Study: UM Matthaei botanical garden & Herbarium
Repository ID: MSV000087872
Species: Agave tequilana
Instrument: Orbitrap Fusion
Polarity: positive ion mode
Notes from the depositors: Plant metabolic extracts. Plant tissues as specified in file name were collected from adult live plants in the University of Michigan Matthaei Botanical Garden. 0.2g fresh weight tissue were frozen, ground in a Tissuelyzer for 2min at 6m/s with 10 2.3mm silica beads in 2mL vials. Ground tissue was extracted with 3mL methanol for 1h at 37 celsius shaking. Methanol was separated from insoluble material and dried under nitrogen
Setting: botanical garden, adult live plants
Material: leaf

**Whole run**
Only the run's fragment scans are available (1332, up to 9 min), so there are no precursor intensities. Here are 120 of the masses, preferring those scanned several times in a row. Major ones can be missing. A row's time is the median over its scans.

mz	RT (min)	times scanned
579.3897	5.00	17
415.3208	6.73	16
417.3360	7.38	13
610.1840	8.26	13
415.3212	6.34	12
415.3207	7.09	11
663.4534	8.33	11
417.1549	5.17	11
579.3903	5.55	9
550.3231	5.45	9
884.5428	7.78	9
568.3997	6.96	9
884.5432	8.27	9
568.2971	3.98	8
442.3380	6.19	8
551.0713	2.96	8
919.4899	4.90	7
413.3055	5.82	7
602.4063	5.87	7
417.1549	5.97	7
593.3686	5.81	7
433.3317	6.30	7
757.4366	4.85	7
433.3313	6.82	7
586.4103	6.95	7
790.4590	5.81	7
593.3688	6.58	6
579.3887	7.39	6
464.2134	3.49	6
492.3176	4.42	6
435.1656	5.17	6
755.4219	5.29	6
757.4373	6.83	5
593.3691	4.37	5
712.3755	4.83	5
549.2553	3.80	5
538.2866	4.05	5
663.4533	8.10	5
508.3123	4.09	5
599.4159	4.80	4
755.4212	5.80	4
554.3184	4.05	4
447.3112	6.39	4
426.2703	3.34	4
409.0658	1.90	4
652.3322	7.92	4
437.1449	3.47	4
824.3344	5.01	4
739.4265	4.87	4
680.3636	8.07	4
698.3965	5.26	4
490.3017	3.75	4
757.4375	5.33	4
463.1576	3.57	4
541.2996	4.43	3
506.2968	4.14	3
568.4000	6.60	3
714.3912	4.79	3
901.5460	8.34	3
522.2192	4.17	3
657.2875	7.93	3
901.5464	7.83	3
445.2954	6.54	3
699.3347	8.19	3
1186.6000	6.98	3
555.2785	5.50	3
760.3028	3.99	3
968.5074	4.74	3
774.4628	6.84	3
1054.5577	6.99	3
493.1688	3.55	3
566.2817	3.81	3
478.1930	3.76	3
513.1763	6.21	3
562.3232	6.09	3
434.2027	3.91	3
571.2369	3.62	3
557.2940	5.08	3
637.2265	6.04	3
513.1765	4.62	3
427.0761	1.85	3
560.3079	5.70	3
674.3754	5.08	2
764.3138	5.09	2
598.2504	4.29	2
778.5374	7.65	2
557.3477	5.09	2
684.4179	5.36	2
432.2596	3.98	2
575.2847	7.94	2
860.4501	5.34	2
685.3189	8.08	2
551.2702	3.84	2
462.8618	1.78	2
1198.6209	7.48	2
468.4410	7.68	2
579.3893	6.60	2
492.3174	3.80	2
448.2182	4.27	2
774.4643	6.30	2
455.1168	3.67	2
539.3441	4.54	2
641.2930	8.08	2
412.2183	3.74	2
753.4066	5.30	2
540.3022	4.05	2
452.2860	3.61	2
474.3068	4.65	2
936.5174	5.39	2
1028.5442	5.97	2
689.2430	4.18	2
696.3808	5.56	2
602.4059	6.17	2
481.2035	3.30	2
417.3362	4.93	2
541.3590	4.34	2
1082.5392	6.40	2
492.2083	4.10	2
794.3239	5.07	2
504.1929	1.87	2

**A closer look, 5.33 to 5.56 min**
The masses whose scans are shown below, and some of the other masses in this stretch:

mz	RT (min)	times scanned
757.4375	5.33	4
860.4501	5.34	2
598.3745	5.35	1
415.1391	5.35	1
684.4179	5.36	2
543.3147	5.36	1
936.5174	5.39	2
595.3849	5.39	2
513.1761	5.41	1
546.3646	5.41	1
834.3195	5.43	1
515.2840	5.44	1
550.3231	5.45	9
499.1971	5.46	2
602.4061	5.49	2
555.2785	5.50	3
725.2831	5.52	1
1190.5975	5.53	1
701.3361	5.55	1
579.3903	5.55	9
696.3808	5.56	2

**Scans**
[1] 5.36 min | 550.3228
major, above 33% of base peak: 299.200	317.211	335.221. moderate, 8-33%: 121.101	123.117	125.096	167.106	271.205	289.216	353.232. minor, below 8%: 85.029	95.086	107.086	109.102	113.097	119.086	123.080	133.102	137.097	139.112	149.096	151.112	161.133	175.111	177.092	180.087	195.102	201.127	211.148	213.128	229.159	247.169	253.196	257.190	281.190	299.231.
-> Ion C26H48NO11+, likely [M+NH4]+ of C26H44O11; structure open. Some main peaks are unassigned, so the spectrum may be mixed.

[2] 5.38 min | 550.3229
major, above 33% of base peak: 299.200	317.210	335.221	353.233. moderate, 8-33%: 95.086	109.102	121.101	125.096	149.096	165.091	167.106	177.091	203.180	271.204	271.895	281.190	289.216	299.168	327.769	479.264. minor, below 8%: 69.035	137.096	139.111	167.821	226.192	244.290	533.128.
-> Ion C26H48NO11+, likely [M+NH4]+ of C26H44O11; structure open.
Fragment ions:
95.086 C7H11+
109.102 C8H13+
121.101 C9H13+
125.096 C8H13O+
137.096 C9H13O+
139.111 C9H15O+
149.096 C10H13O+
165.091 C10H13O2+
167.106 C10H15O2+
177.091 C11H13O2+
203.180 C15H23+
281.190 C20H25O+
289.216 C19H29O2+
299.200 C20H27O2+
353.233 C20H33O5+
479.264 C26H39O8+

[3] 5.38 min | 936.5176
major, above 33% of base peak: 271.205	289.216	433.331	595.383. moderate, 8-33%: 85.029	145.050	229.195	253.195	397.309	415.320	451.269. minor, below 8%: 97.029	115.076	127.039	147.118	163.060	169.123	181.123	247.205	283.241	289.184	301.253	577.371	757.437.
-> [M+NH4]+ of C45H74O19; a weak lead is CC1CCC2(OC1)OC1CC3C4CCC5CC(OC6OC(CO)C(OC7OC(CO)C(O)C(O)C7OC7OC(CO)C(O)C(O)C7O)C(O)C6O)C(O)CC5(C)C4CCC3(C)C1C2C or something close to it. Likely class: Steroids and steroid derivatives.
Fragment ions:
85.029 C4H5O2+
115.076 C6H11O2+
127.039 C6H7O3+
145.050 C6H9O4+
181.123 C11H17O2+
229.195 C17H25+
253.195 C19H25+
271.205 C19H27O+
283.241 C21H31+
289.216 C19H29O2+
301.253 C21H33O+
415.320 C27H43O3+
433.331 C27H45O4+
451.269 C25H39O7+
595.383 C33H55O9+
757.437 C39H65O14+

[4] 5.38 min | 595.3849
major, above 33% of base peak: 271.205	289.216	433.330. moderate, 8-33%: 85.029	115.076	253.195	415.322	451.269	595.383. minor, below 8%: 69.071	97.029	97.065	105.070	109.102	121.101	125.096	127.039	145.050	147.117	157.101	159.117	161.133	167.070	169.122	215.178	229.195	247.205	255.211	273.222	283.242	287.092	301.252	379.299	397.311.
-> Ion C33H55O9+, likely [M+H]+ of C33H54O9; structure open.
Fragment ions:
69.071 C5H9+
85.029 C4H5O2+
115.076 C6H11O2+
121.101 C9H13+
125.096 C8H13O+
127.039 C6H7O3+
145.050 C6H9O4+
147.117 C11H15+
229.195 C17H25+
247.205 C17H27O+
253.195 C19H25+
271.205 C19H27O+
283.242 C21H31+
287.092 C16H15O5+
289.216 C19H29O2+
397.311 C27H41O2+
415.322 C27H43O3+
433.330 C27H45O4+
451.269 C25H39O7+
595.383 C33H55O9+ precursor

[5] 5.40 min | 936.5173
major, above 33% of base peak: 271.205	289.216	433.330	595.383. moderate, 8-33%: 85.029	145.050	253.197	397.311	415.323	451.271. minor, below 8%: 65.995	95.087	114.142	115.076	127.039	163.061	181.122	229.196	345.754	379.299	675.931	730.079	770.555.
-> Composition C45H78NO19+; not identified further. Likely class: Steroids and steroid derivatives.
Fragment ions:
85.029 C4H5O2+
127.039 C6H7O3+
145.050 C6H9O4+
163.061 C6H11O5+
181.122 C11H17O2+
271.205 C19H27O+
289.216 C19H29O2+
379.299 C27H39O+
415.323 C30H41N+•
433.330 C27H45O4+
451.271 C28H37NO4+•
595.383 C33H55O9+

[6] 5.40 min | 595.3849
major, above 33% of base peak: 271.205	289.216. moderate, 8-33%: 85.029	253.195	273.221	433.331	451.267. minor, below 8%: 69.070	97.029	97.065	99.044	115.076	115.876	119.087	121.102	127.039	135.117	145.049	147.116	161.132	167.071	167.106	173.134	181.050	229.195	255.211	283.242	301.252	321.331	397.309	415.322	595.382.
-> Ion C33H55O9+, likely [M+H]+ of C33H54O9; structure open. Likely class: Steroids and steroid derivatives.
Fragment ions:
69.070 C5H9+
85.029 C4H5O2+
97.065 C6H9O+
115.076 C6H11O2+
127.039 C6H7O3+
167.106 C10H15O2+
253.195 C19H25+
271.205 C19H27O+
273.221 C19H29O+
289.216 C19H29O2+
433.331 C27H45O4+
595.382 C33H55O9+ precursor

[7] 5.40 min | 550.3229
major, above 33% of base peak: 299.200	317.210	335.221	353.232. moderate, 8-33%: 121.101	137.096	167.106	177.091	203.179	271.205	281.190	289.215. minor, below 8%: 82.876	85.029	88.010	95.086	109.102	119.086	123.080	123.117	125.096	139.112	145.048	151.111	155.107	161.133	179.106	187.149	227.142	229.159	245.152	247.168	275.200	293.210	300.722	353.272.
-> Ion C26H48NO11+, likely [M+NH4]+ of C26H44O11; structure open. Some main peaks are unassigned, so the spectrum may be mixed.

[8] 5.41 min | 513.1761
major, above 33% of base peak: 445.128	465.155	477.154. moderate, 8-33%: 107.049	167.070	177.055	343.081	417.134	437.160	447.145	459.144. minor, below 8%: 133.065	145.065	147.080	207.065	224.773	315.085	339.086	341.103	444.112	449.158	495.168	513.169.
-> Ion formula probably C27H29O10+.
Fragment ions:
107.049 C7H7O+
133.065 C9H9O+
145.065 C10H9O+
147.080 C10H11O+
167.070 C9H11O3+
177.055 C10H9O3+
207.065 C11H11O4+
339.086 C19H15O6+
341.103 C19H17O6+
343.081 C18H15O7+
417.134 C25H21O6+
437.160 C25H25O7+ (C2H4O3 lost)
445.128 C26H21O7+
447.145 C26H23O7+
459.144 C27H23O7+ (3 H2O lost)
465.155 C26H25O8+ (CH4O2 lost)
477.154 C27H25O8+ (2 H2O lost)

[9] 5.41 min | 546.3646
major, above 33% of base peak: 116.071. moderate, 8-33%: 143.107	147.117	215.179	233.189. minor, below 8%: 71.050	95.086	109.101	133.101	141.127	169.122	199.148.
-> Ranked ion formulas (unconfirmed): C28H52NO9+ 0.84. Assuming C28H52NO9+: assigned ions: 233.189 C16H25O+, 215.179 C16H23+, 199.148 C15H19+, 169.122 C10H17O2+, 147.117 C11H15+, 143.107 C8H15O2+, 141.127 C9H17O+, 133.101 C10H13+, 116.071 C5H10NO2+, 109.101 C8H13+, 95.086 C7H11+, 71.050 C4H7O+.

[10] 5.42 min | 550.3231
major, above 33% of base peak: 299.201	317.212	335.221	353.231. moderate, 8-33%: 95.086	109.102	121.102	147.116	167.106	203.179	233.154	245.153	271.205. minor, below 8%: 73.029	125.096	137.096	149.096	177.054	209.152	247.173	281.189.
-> Ion C26H48NO11+, likely [M+NH4]+ of C26H44O11; structure open. Some main peaks are unassigned, so the spectrum may be mixed.

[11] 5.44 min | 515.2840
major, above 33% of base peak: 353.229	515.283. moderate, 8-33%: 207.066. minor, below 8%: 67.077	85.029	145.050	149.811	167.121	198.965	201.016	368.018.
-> Ion formula probably C26H43O10+. This ion alone may not settle the call.

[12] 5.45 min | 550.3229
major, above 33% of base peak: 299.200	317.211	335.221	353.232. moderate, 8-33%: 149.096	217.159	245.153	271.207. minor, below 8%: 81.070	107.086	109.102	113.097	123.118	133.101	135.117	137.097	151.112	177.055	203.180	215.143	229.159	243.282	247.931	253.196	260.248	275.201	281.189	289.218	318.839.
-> Ion C26H48NO11+, likely [M+NH4]+ of C26H44O11; structure open. Some main peaks are unassigned, so the spectrum may be mixed.

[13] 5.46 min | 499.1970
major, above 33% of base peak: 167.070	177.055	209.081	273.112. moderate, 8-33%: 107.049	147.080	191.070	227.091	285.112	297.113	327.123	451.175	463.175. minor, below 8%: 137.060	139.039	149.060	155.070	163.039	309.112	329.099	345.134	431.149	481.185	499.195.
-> Composition C27H31O9+; not identified further.
Fragment ions:
107.049 C7H7O+
139.039 C7H7O3+
147.080 C10H11O+
149.060 C9H9O2+
167.070 C9H11O3+
177.055 C10H9O3+
191.070 C11H11O3+
209.081 C11H13O4+
227.091 C11H15O5+
273.112 C16H17O4+
285.112 C17H17O4+
297.113 C18H17O4+
309.112 C19H17O4+
327.123 C19H19O5+
451.175 C26H27O7+ (CH4O2 lost)
463.175 C27H27O7+ (2 H2O lost)
481.185 C27H29O8+ (H2O lost)
499.195 C27H31O9+ precursor

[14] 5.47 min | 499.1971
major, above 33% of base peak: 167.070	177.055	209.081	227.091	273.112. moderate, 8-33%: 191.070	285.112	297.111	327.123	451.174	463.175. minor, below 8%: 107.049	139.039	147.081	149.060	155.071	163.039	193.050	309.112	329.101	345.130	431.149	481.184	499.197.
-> Composition C27H31O9+; not identified further.
Fragment ions:
107.049 C7H7O+
139.039 C7H7O3+
147.081 C10H11O+
167.070 C9H11O3+
177.055 C10H9O3+
191.070 C11H11O3+
209.081 C11H13O4+
227.091 C11H15O5+
273.112 C16H17O4+
285.112 C17H17O4+
297.111 C18H17O4+
309.112 C19H17O4+
327.123 C19H19O5+
451.174 C26H27O7+ (CH4O2 lost)
463.175 C27H27O7+ (2 H2O lost)
499.197 C27H31O9+ precursor

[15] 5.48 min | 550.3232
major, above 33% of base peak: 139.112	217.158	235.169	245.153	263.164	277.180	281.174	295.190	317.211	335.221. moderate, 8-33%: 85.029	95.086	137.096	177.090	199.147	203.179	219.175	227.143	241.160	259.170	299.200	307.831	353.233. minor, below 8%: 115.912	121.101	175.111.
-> Ion C26H48NO11+, likely [M+NH4]+ of C26H44O11; structure open.
Fragment ions:
85.029 C4H5O2+
95.086 C7H11+
121.101 C9H13+
137.096 C9H13O+
139.112 C9H15O+
177.090 C11H13O2+
203.179 C15H23+
217.158 C15H21O+
219.175 C15H23O+
227.143 C16H19O+
235.169 C15H23O2+
241.160 C17H21O+
245.153 C16H21O2+
259.170 C17H23O2+
263.164 C16H23O3+
277.180 C17H25O3+
281.174 C16H25O4+
295.190 C17H27O4+
299.200 C20H27O2+
353.233 C20H33O5+

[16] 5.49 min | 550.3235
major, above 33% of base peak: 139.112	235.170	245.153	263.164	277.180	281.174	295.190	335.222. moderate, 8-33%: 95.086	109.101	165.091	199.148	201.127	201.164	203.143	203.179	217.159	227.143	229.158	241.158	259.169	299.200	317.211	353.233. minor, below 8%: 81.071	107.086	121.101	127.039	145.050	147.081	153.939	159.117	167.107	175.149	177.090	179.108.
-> Ion C26H48NO11+, likely [M+NH4]+ of C26H44O11; structure open.
Fragment ions:
81.071 C6H9+
95.086 C7H11+
107.086 C8H11+
109.101 C8H13+
121.101 C9H13+
127.039 C6H7O3+
139.112 C9H15O+
145.050 C6H9O4+
147.081 C10H11O+
159.117 C12H15+
165.091 C10H13O2+
167.107 C10H15O2+
175.149 C13H19+
177.090 C11H13O2+
199.148 C15H19+
201.127 C14H17O+
201.164 C15H21+
203.143 C14H19O+
203.179 C15H23+
217.159 C15H21O+
227.143 C16H19O+
229.158 C16H21O+
235.170 C15H23O2+
241.158 C17H21O+
245.153 C16H21O2+
259.169 C17H23O2+
263.164 C16H23O3+
277.180 C17H25O3+
281.174 C16H25O4+
295.190 C17H27O4+
299.200 C20H27O2+
353.233 C20H33O5+

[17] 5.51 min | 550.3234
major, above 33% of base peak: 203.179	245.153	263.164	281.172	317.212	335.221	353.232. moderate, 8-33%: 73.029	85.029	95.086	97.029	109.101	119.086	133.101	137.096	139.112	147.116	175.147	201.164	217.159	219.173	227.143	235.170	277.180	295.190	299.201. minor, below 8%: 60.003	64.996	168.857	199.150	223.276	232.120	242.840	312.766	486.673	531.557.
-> Ion C26H48NO11+, likely [M+NH4]+ of C26H44O11; structure open.
Fragment ions:
73.029 C3H5O2+
85.029 C4H5O2+
95.086 C7H11+
97.029 C5H5O2+
109.101 C8H13+
119.086 C9H11+
133.101 C10H13+
137.096 C9H13O+
139.112 C9H15O+
147.116 C11H15+
175.147 C13H19+
201.164 C15H21+
203.179 C15H23+
217.159 C15H21O+
227.143 C16H19O+
235.170 C15H23O2+
245.153 C16H21O2+
263.164 C16H23O3+
277.180 C17H25O3+
295.190 C17H27O4+
299.201 C20H27O2+
353.232 C20H33O5+

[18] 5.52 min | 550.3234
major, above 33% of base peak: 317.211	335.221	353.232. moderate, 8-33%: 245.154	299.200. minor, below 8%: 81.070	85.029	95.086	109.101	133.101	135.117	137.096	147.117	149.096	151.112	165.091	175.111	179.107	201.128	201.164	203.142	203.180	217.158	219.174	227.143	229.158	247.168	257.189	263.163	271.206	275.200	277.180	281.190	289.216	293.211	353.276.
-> Ion C26H48NO11+, likely [M+NH4]+ of C26H44O11; structure open. Some main peaks are unassigned, so the spectrum may be mixed.

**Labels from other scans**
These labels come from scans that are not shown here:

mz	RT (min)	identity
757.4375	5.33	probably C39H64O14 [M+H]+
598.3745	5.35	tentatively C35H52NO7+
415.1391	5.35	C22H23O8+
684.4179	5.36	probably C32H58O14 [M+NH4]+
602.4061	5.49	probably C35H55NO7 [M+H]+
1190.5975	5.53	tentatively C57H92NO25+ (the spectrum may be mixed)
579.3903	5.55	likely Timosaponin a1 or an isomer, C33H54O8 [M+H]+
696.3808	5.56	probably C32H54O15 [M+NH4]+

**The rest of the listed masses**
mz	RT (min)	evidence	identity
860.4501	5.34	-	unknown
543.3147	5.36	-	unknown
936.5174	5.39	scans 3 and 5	tentatively CC1CCC2(OC1)OC1CC3C4CCC5CC(OC6OC(CO)C(OC7OC(CO)C(O)C(O)C7OC7OC(CO)C(O)C(O)C7O)C(O)C6O)C(O)CC5(C)C4CCC3(C)C1C2C or an isomer, C45H74O19 [M+NH4]+
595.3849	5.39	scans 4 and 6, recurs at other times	probably C33H54O9 [M+H]+ (perhaps background, or a peak's tail)
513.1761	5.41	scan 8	tentatively C27H29O10+
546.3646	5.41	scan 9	unknown
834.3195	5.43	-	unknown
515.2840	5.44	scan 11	tentatively C26H43O10+
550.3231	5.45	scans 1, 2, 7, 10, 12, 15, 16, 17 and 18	probably C26H44O11 [M+NH4]+ (the spectrum may be mixed)
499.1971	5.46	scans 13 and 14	C27H31O9+
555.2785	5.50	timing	probably [M+Na]+ of the molecule that gives 550.3231 (C26H44O11)
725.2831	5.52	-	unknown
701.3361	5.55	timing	probably [M+Na]+ of the molecule that gives 696.3808 (C32H54O15)

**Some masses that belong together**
- At 5.45 min, 2 masses probably come from one molecule, C26H44O11: 550.3231 [M+NH4]+ and 555.2785 [M+Na]+.
- At 5.56 min, 2 masses probably come from one molecule, C32H54O15: 696.3808 [M+NH4]+ and 701.3361 [M+Na]+.